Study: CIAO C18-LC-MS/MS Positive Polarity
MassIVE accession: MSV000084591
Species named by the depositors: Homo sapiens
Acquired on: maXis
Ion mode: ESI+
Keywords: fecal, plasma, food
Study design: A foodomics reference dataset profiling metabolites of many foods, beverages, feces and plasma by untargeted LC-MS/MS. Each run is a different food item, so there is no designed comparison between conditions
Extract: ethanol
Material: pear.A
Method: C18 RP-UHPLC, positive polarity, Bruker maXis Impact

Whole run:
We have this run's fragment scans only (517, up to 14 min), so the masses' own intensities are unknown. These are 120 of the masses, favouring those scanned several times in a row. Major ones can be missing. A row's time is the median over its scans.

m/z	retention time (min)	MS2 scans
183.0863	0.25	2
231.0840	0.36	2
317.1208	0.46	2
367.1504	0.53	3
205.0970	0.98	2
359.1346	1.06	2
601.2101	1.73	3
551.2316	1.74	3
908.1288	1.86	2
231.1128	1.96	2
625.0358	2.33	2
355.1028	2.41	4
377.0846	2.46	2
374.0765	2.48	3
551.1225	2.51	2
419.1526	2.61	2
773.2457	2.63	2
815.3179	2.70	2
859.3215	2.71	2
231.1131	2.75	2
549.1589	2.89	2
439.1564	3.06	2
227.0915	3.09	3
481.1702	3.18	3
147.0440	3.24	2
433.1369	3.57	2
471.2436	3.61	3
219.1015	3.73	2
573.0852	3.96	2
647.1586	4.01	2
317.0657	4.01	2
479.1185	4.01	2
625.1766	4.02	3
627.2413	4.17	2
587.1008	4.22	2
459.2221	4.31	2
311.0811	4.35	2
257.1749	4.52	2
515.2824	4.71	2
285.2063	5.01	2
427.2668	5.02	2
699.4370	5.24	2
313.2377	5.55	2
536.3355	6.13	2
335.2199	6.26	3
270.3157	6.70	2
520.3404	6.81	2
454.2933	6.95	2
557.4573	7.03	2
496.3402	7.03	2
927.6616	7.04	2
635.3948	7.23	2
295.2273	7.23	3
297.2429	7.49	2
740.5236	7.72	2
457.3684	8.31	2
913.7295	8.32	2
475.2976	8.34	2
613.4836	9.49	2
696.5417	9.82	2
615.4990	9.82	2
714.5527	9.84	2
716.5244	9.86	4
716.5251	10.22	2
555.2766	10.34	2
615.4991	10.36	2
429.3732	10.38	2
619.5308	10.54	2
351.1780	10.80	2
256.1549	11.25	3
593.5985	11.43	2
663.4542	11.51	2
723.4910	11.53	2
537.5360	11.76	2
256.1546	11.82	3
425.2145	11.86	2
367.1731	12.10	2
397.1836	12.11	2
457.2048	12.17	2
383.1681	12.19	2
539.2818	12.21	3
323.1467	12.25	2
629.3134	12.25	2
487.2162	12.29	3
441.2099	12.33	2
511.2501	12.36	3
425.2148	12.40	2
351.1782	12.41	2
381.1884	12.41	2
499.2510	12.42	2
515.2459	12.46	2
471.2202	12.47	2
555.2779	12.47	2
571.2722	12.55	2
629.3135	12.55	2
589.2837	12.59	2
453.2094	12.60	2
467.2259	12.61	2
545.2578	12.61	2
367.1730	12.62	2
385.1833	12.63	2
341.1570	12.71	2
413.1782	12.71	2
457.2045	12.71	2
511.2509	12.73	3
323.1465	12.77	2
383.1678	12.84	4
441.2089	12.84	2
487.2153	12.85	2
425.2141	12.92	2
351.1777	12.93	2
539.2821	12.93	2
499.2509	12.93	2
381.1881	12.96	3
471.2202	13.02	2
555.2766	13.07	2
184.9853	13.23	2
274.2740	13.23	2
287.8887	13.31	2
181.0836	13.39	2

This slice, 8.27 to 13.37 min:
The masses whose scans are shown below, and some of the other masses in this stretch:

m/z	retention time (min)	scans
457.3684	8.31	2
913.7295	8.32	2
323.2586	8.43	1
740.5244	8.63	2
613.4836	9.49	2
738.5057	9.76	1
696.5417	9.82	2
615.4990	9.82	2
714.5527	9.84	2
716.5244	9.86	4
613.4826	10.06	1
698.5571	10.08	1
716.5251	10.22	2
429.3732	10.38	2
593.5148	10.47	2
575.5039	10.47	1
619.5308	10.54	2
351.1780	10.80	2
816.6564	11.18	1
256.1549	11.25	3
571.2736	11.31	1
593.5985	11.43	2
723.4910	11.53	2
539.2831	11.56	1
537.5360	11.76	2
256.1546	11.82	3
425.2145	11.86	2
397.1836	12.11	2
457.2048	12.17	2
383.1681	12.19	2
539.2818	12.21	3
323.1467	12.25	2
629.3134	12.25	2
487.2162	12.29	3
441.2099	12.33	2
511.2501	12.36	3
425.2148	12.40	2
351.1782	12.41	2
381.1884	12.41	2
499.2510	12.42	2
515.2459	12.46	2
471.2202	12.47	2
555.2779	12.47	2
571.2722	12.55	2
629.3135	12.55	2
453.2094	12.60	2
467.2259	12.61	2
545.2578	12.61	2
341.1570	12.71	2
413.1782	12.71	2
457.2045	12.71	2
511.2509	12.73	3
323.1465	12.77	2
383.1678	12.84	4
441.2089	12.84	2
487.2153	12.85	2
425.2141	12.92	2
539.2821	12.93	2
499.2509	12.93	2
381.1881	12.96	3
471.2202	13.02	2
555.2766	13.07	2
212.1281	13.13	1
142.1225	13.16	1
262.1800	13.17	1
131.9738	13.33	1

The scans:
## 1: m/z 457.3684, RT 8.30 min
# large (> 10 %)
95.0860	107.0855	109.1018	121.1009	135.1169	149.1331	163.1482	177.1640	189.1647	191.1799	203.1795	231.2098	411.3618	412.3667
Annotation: C30H49O3+; most likely C30H48O3 as [M+H]+. No structure assigned. Confidence 0.94. Class: Prenol lipids.
Peaks:
- 411.3618 = C29H47O+ (loss of CH2O2)
- 231.2098 = C17H27+
- 203.1795 = C15H23+
- 191.1799 = C14H23+
- 189.1647 = C14H21+
- 177.1640 = C13H21+
- 163.1482 = C12H19+
- 149.1331 = C11H17+
- 135.1169 = C10H15+
- 121.1009 = C9H13+
- 109.1018 = C8H13+
- 107.0855 = C8H11+
- 95.0860 = C7H11+

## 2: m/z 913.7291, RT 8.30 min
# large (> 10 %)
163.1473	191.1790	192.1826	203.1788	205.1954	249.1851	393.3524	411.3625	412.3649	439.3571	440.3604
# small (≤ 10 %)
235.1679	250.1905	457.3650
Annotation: Comes out with scan 1, and the two masses fit one molecule, C30H48O3, as [M+H]+ there and [2M+H]+ here. The ion is then C60H97O6+.
Peaks:
- 439.3571 = C30H47O2+
- 411.3625 = C29H47O+
- 393.3524 = C29H45+
- 249.1851 = C16H25O2+
- 205.1954 = C15H25+
- 203.1788 = C15H23+
- 191.1790 = C14H23+
- 163.1473 = C12H19+

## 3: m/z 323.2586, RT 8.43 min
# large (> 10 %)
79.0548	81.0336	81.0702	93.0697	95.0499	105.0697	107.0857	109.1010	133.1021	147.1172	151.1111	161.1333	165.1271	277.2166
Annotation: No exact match. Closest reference: FA 18:3;O ([M+H]+ 295.2268), shifted by +28.0313 (+C2H4). Formula C20H34O3, [M+H]+. The formula is firmer than the structure.
Peaks:
- 277.2166 = C18H29O2+ (loss of C2H6O)
- 165.1271 = C11H17O+ (loss of C9H18O2)
- 161.1333 = C12H17+ (loss of C8H18O3)
- 151.1111 = C10H15O+ (loss of C10H20O2)
- 147.1172 = C11H15+ (loss of C9H20O3)
- 133.1021 = C10H13+ (loss of C10H22O3)
- 109.1010 = C8H13+
- 107.0857 = C8H11+
- 105.0697 = C8H9+
- 95.0499 = C6H7O+
- 93.0697 = C7H9+
- 81.0702 = C6H9+
- 81.0336 = C5H5O+
- 79.0548 = C6H7+

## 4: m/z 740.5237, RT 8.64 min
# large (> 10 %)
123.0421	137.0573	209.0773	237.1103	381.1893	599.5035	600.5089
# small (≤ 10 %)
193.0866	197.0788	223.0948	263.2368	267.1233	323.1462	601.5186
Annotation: Lipid: PE 36:4 (C41H74NO8P, [M+H]+).
Peaks:
- 601.5186 = C39H69O4+ (loss of C2H6NO4P)
- 599.5035 = C39H67O4+ (loss of C2H8NO4P)
- 267.1233 = C14H19O5+
- 263.2368 = C18H31O+
- 193.0866 = C11H13O3+

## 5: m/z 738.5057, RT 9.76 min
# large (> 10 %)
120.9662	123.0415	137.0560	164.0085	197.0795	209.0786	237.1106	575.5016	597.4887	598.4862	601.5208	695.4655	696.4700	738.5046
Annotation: C39H74NNaO8P+; most likely C39H74NO8P as [M+Na]+. No structure assigned. Confidence 0.76. Class: Glycerophospholipids.
Peaks:
- 738.5046 = C39H74NNaO8P+ precursor
- 695.4655 = C37H69NaO8P+ (loss of C2H5N)
- 197.0795 = C8H14NaO4+
- 164.0085 = C2H8NNaO4P+

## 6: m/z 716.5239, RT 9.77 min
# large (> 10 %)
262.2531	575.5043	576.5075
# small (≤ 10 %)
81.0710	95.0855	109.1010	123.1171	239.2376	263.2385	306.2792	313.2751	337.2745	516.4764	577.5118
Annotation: PE 34:2, C39H74NO8P, [M+H]+; phosphatidylethanolamine by its class-specific fragments. Only the total of carbons and double bonds is known.
Peaks:
- 575.5043 = C37H67O4+ (loss of C2H8NO4P)
- 306.2792 = C20H36NO+
- 262.2531 = C18H32N+
- 239.2376 = C16H31O+
- 95.0855 = C7H11+

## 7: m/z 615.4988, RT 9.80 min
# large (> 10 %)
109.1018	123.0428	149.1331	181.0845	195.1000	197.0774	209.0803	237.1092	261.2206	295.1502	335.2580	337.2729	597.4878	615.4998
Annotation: C39H67O5+; most likely C39H66O5 as [M+H]+. No structure assigned.

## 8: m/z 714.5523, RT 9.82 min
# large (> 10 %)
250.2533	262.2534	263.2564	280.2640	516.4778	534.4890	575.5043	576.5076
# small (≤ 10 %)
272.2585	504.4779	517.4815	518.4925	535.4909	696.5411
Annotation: A weak lead: HexCer 34:2;O3, C40H75NO9, [M+H]+. Confidence 0.54.
Peaks:
- 696.5411 = C40H74NO8+ (loss of H2O)
- 575.5043 = C37H67O4+ (loss of C3H9NO5)
- 534.4890 = C34H64NO3+ (loss of C6H12O6)
- 518.4925 = C34H64NO2+ (loss of C6H12O7)
- 516.4778 = C34H62NO2+ (loss of C6H14O7)
- 504.4779 = C33H62NO2+
- 280.2640 = C18H34NO+
- 272.2585 = C16H34NO2+
- 262.2534 = C18H32N+
- 250.2533 = C17H32N+

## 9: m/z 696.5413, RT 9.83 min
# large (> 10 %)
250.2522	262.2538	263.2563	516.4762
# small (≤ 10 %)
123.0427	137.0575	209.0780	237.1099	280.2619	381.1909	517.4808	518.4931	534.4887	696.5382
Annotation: Elutes with scan 8, and together they fit one molecule, C40H75NO9, as [M+H]+ there and [M+H-H2O]+ here. The ion is then C40H74NO8+.
Peaks:
- 696.5382 = C40H74NO8+ precursor
- 534.4887 = C34H64NO3+ (loss of C6H10O5)
- 518.4931 = C34H64NO2+ (loss of C6H10O6)
- 516.4762 = C34H62NO2+ (loss of C6H12O6)
- 381.1909 = C20H29O7+
- 262.2538 = C18H32N+
- 250.2522 = C17H32N+

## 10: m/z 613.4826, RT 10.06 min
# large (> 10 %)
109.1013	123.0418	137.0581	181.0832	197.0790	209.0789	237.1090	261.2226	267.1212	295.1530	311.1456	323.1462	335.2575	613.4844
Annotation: Ion formula C39H65O5+; adduct and structure open. A better scan would help confirm this.

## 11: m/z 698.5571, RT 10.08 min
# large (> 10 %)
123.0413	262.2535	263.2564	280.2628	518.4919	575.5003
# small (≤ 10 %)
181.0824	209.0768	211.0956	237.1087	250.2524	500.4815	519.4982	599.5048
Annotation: C40H76NO8+; most likely C40H75NO8 as [M+H]+. No structure assigned. Confidence 0.93. Class: Sphingolipids.
Peaks:
- 599.5048 = C39H67O4+
- 518.4919 = C34H64NO2+ (loss of C6H12O6)
- 500.4815 = C34H62NO+ (loss of C6H14O7)
- 280.2628 = C18H34NO+
- 262.2535 = C18H32N+
- 250.2524 = C17H32N+
- 211.0956 = C11H15O4+

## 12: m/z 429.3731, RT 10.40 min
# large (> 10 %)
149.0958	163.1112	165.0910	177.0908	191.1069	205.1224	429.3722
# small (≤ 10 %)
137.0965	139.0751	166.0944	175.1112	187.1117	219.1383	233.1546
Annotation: C29H49O2+; most likely C29H48O2 as [M+H]+. No structure assigned. Confidence 0.73. Class: Prenol lipids.
Peaks:
- 429.3722 = C29H49O2+ precursor
- 233.1546 = C15H21O2+ (loss of C14H28)
- 219.1383 = C14H19O2+
- 205.1224 = C13H17O2+
- 191.1069 = C12H15O2+
- 187.1117 = C13H15O+
- 177.0908 = C11H13O2+
- 175.1112 = C12H15O+
- 165.0910 = C10H13O2+
- 163.1112 = C11H15O+
- 149.0958 = C10H13O+
- 139.0751 = C8H11O2+
- 137.0965 = C9H13O+

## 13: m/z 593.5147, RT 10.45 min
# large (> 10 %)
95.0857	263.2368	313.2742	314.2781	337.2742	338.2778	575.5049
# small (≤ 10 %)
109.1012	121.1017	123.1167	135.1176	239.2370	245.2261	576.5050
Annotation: Tentative composition C37H69O5+.
Peaks:
- 575.5049 = C37H67O4+ (loss of H2O)
- 337.2742 = C21H37O3+
- 313.2742 = C19H37O3+
- 263.2368 = C18H31O+
- 245.2261 = C18H29+
- 239.2370 = C16H31O+
- 135.1176 = C10H15+
- 123.1167 = C9H15+
- 121.1017 = C9H13+
- 109.1012 = C8H13+
- 95.0857 = C7H11+

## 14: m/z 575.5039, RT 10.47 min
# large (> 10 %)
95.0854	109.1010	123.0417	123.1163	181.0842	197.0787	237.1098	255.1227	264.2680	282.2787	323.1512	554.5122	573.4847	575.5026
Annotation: Tentative composition C37H67O4+. Another ion of the same compound would help confirm this.

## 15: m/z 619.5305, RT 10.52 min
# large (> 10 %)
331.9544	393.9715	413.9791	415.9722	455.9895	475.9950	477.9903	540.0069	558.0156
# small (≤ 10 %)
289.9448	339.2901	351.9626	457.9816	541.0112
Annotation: Tentative composition C39H71O5+. Some main peaks are unassigned, so the spectrum may be mixed.

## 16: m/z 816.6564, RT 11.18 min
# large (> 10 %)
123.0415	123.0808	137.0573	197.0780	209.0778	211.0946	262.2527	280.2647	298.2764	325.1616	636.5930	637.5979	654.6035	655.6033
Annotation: Likely the lipid HexCer 40:1;O4 (C46H89NO10, [M+H]+). Confidence 0.76.
Peaks:
- 655.6033 = C44H79O3+
- 654.6035 = C40H80NO5+ (loss of C6H10O5)
- 636.5930 = C40H78NO4+ (loss of C6H12O6)
- 280.2647 = C18H34NO+
- 262.2527 = C18H32N+
- 123.0808 = C8H11O+

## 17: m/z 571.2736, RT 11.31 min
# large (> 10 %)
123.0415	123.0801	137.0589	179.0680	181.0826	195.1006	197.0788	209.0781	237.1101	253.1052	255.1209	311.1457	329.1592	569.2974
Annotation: No formula scored well. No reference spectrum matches.

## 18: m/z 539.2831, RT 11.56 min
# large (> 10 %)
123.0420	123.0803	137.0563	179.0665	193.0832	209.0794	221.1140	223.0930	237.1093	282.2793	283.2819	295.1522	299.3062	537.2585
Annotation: No formula scored well. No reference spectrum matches.

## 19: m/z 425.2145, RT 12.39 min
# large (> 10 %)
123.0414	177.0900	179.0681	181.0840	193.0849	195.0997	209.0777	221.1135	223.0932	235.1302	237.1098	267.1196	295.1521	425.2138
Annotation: C20H34NaO8+; most likely C20H34O8 as [M+Na]+. No structure assigned. Confidence 0.90.
Peaks:
- 425.2138 = C20H34NaO8+ precursor
- 295.1521 = C14H24NaO5+ (loss of C6H10O3)
- 267.1196 = C12H20NaO5+ (loss of C8H14O3)
- 235.1302 = C12H20NaO3+ (loss of C8H14O5)
- 223.0932 = C10H16NaO4+
- 195.0997 = C9H16NaO3+
- 181.0840 = C8H14NaO3+
- 179.0681 = C8H12NaO3+

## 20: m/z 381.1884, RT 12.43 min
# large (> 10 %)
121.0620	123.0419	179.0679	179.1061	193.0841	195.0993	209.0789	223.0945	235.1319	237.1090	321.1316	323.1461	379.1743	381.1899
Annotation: C18H30NaO7+; most likely C18H30O7 as [M+Na]+. No structure assigned. Confidence 0.92.
Peaks:
- 381.1899 = C18H30NaO7+ precursor
- 323.1461 = C15H24NaO6+ (loss of C3H6O)
- 321.1316 = C15H22NaO6+ (loss of C3H8O)
- 235.1319 = C14H19O3+
- 223.0945 = C10H16NaO4+ (loss of C8H14O3)
- 195.0993 = C9H16NaO3+ (loss of C9H14O4)
- 193.0841 = C9H14NaO3+ (loss of C9H16O4)
- 179.1061 = C11H15O2+
- 179.0679 = C8H12NaO3+
- 121.0620 = C6H10NaO+

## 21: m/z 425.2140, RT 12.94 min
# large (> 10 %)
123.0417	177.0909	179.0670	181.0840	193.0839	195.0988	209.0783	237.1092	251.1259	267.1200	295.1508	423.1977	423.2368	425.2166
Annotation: C20H34NaO8+; most likely C20H34O8 as [M+Na]+. No structure assigned. Confidence 0.90.
Peaks:
- 425.2166 = C20H34NaO8+ precursor
- 295.1508 = C14H24NaO5+ (loss of C6H10O3)
- 267.1200 = C12H20NaO5+ (loss of C8H14O3)
- 251.1259 = C12H20NaO4+ (loss of C8H14O4)
- 195.0988 = C9H16NaO3+
- 193.0839 = C9H14NaO3+
- 181.0840 = C8H14NaO3+
- 179.0670 = C8H12NaO3+
- 177.0909 = C11H13O2+

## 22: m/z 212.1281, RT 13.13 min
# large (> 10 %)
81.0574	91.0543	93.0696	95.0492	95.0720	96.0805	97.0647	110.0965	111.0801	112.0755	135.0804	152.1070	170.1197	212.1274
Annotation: Ion formula C11H18NO3+; adduct and structure open. Confidence 0.99.
Peaks:
- 212.1274 = C11H18NO3+ precursor
- 152.1070 = C9H14NO+ (loss of C2H4O2)
- 135.0804 = C9H11O+ (loss of C2H7NO2)
- 112.0755 = C6H10NO+ (loss of C5H8O2)
- 111.0801 = C7H11O+ (loss of C4H7NO2)
- 110.0965 = C7H12N+ (loss of C4H6O3)
- 97.0647 = C6H9O+ (loss of C5H9NO2)
- 96.0805 = C6H10N+ (loss of C5H8O3)
- 95.0492 = C6H7O+ (loss of C5H11NO2)
- 93.0696 = C7H9+ (loss of C4H9NO3)
- 91.0543 = C7H7+ (loss of C4H11NO3)

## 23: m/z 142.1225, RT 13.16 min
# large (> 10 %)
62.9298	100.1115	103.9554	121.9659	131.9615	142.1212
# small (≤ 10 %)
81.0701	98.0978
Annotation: Tentative composition C8H16NO+. Some main peaks are unassigned, so the spectrum may be mixed.

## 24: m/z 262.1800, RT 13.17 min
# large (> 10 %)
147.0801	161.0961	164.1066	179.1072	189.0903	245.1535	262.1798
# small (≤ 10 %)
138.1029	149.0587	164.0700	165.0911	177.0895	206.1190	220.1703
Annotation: Ion formula C16H24NO2+; adduct and structure open. Confidence 0.98.
Peaks:
- 262.1798 = C16H24NO2+ precursor
- 245.1535 = C16H21O2+ (loss of NH3)
- 220.1703 = C14H22NO+ (loss of C2H2O)
- 189.0903 = C12H13O2+ (loss of C4H11N)
- 179.1072 = C11H15O2+ (loss of C5H9N)
- 165.0911 = C10H13O2+ (loss of C6H11N)
- 164.1066 = C10H14NO+ (loss of C6H10O)
- 164.0700 = C9H10NO2+ (loss of C7H14)
- 161.0961 = C11H13O+ (loss of C5H11NO)
- 147.0801 = C10H11O+ (loss of C6H13NO)

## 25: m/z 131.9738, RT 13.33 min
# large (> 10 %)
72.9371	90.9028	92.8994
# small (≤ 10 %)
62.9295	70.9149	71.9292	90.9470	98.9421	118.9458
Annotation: Reads as inorganic or metal-containing ion. Confidence 0.65.

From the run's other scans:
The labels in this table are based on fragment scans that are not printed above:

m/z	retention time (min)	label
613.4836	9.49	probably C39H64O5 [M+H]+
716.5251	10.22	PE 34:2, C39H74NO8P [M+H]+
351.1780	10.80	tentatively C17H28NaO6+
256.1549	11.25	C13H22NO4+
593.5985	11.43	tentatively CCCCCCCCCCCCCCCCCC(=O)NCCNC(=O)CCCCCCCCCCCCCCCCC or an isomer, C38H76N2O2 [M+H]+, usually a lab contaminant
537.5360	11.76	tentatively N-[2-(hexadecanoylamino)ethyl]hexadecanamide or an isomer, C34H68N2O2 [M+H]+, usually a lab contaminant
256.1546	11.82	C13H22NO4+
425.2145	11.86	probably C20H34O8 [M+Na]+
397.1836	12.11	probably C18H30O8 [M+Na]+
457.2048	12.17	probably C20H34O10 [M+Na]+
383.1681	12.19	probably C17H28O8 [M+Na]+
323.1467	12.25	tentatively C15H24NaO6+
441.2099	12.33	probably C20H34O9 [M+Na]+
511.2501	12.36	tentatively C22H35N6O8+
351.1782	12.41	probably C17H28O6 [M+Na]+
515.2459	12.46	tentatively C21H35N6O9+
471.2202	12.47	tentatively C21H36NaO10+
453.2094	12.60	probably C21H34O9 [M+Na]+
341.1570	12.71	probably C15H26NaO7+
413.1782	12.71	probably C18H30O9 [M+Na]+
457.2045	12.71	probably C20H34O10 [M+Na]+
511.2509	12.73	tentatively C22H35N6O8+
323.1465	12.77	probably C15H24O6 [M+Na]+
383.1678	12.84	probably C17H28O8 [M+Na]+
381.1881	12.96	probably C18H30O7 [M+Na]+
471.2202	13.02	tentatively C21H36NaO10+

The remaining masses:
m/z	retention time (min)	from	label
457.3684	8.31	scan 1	probably C30H48O3 [M+H]+
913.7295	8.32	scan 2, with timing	probably [2M+H]+ of the molecule that gives 457.3684 (C30H48O3)
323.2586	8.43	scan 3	probably C20H34O3 [M+H]+
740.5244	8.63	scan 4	PE 36:4, C41H74NO8P [M+H]+
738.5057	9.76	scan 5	probably C39H74NO8P [M+Na]+
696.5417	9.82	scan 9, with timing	probably [M+H-H2O]+ of the molecule that gives 714.5527 (tentatively HexCer 34:2;O3)
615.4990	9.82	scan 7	probably C39H66O5 [M+H]+
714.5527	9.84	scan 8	tentatively HexCer 34:2;O3, C40H75NO9 [M+H]+
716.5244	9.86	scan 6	PE 34:2, C39H74NO8P [M+H]+
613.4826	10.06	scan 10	probably C39H65O5+
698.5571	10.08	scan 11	probably C40H75NO8 [M+H]+
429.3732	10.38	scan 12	probably C29H48O2 [M+H]+
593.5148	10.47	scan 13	tentatively C37H69O5+
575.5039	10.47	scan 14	tentatively C37H67O4+
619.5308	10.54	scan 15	tentatively C39H71O5+ (the spectrum may be mixed)
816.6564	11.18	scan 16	likely HexCer 40:1;O4, C46H89NO10 [M+H]+
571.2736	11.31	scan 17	unlabelled
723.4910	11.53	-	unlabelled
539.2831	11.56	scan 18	unlabelled
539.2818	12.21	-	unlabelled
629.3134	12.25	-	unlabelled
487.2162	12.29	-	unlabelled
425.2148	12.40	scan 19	probably C20H34O8 [M+Na]+
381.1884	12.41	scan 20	probably C18H30O7 [M+Na]+
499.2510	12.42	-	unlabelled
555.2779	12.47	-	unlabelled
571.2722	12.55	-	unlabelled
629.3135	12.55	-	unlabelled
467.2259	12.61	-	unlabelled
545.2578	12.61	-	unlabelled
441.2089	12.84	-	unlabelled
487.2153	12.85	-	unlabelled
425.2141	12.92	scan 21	probably C20H34O8 [M+Na]+
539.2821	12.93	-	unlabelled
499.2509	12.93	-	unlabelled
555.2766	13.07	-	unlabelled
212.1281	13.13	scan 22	C11H18NO3+
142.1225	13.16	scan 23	tentatively C8H16NO+ (the spectrum may be mixed)
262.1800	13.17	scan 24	C16H24NO2+
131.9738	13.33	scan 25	probably an inorganic or metal-containing ion

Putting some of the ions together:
- At 8.31 min, 2 masses probably come from one molecule, C30H48O3: 457.3684 [M+H]+ and 913.7295 [2M+H]+.
- At 9.84 min, 2 masses probably come from one molecule, tentatively HexCer 34:2;O3 (C40H75NO9): 714.5527 [M+H]+ and 696.5417 [M+H-H2O]+.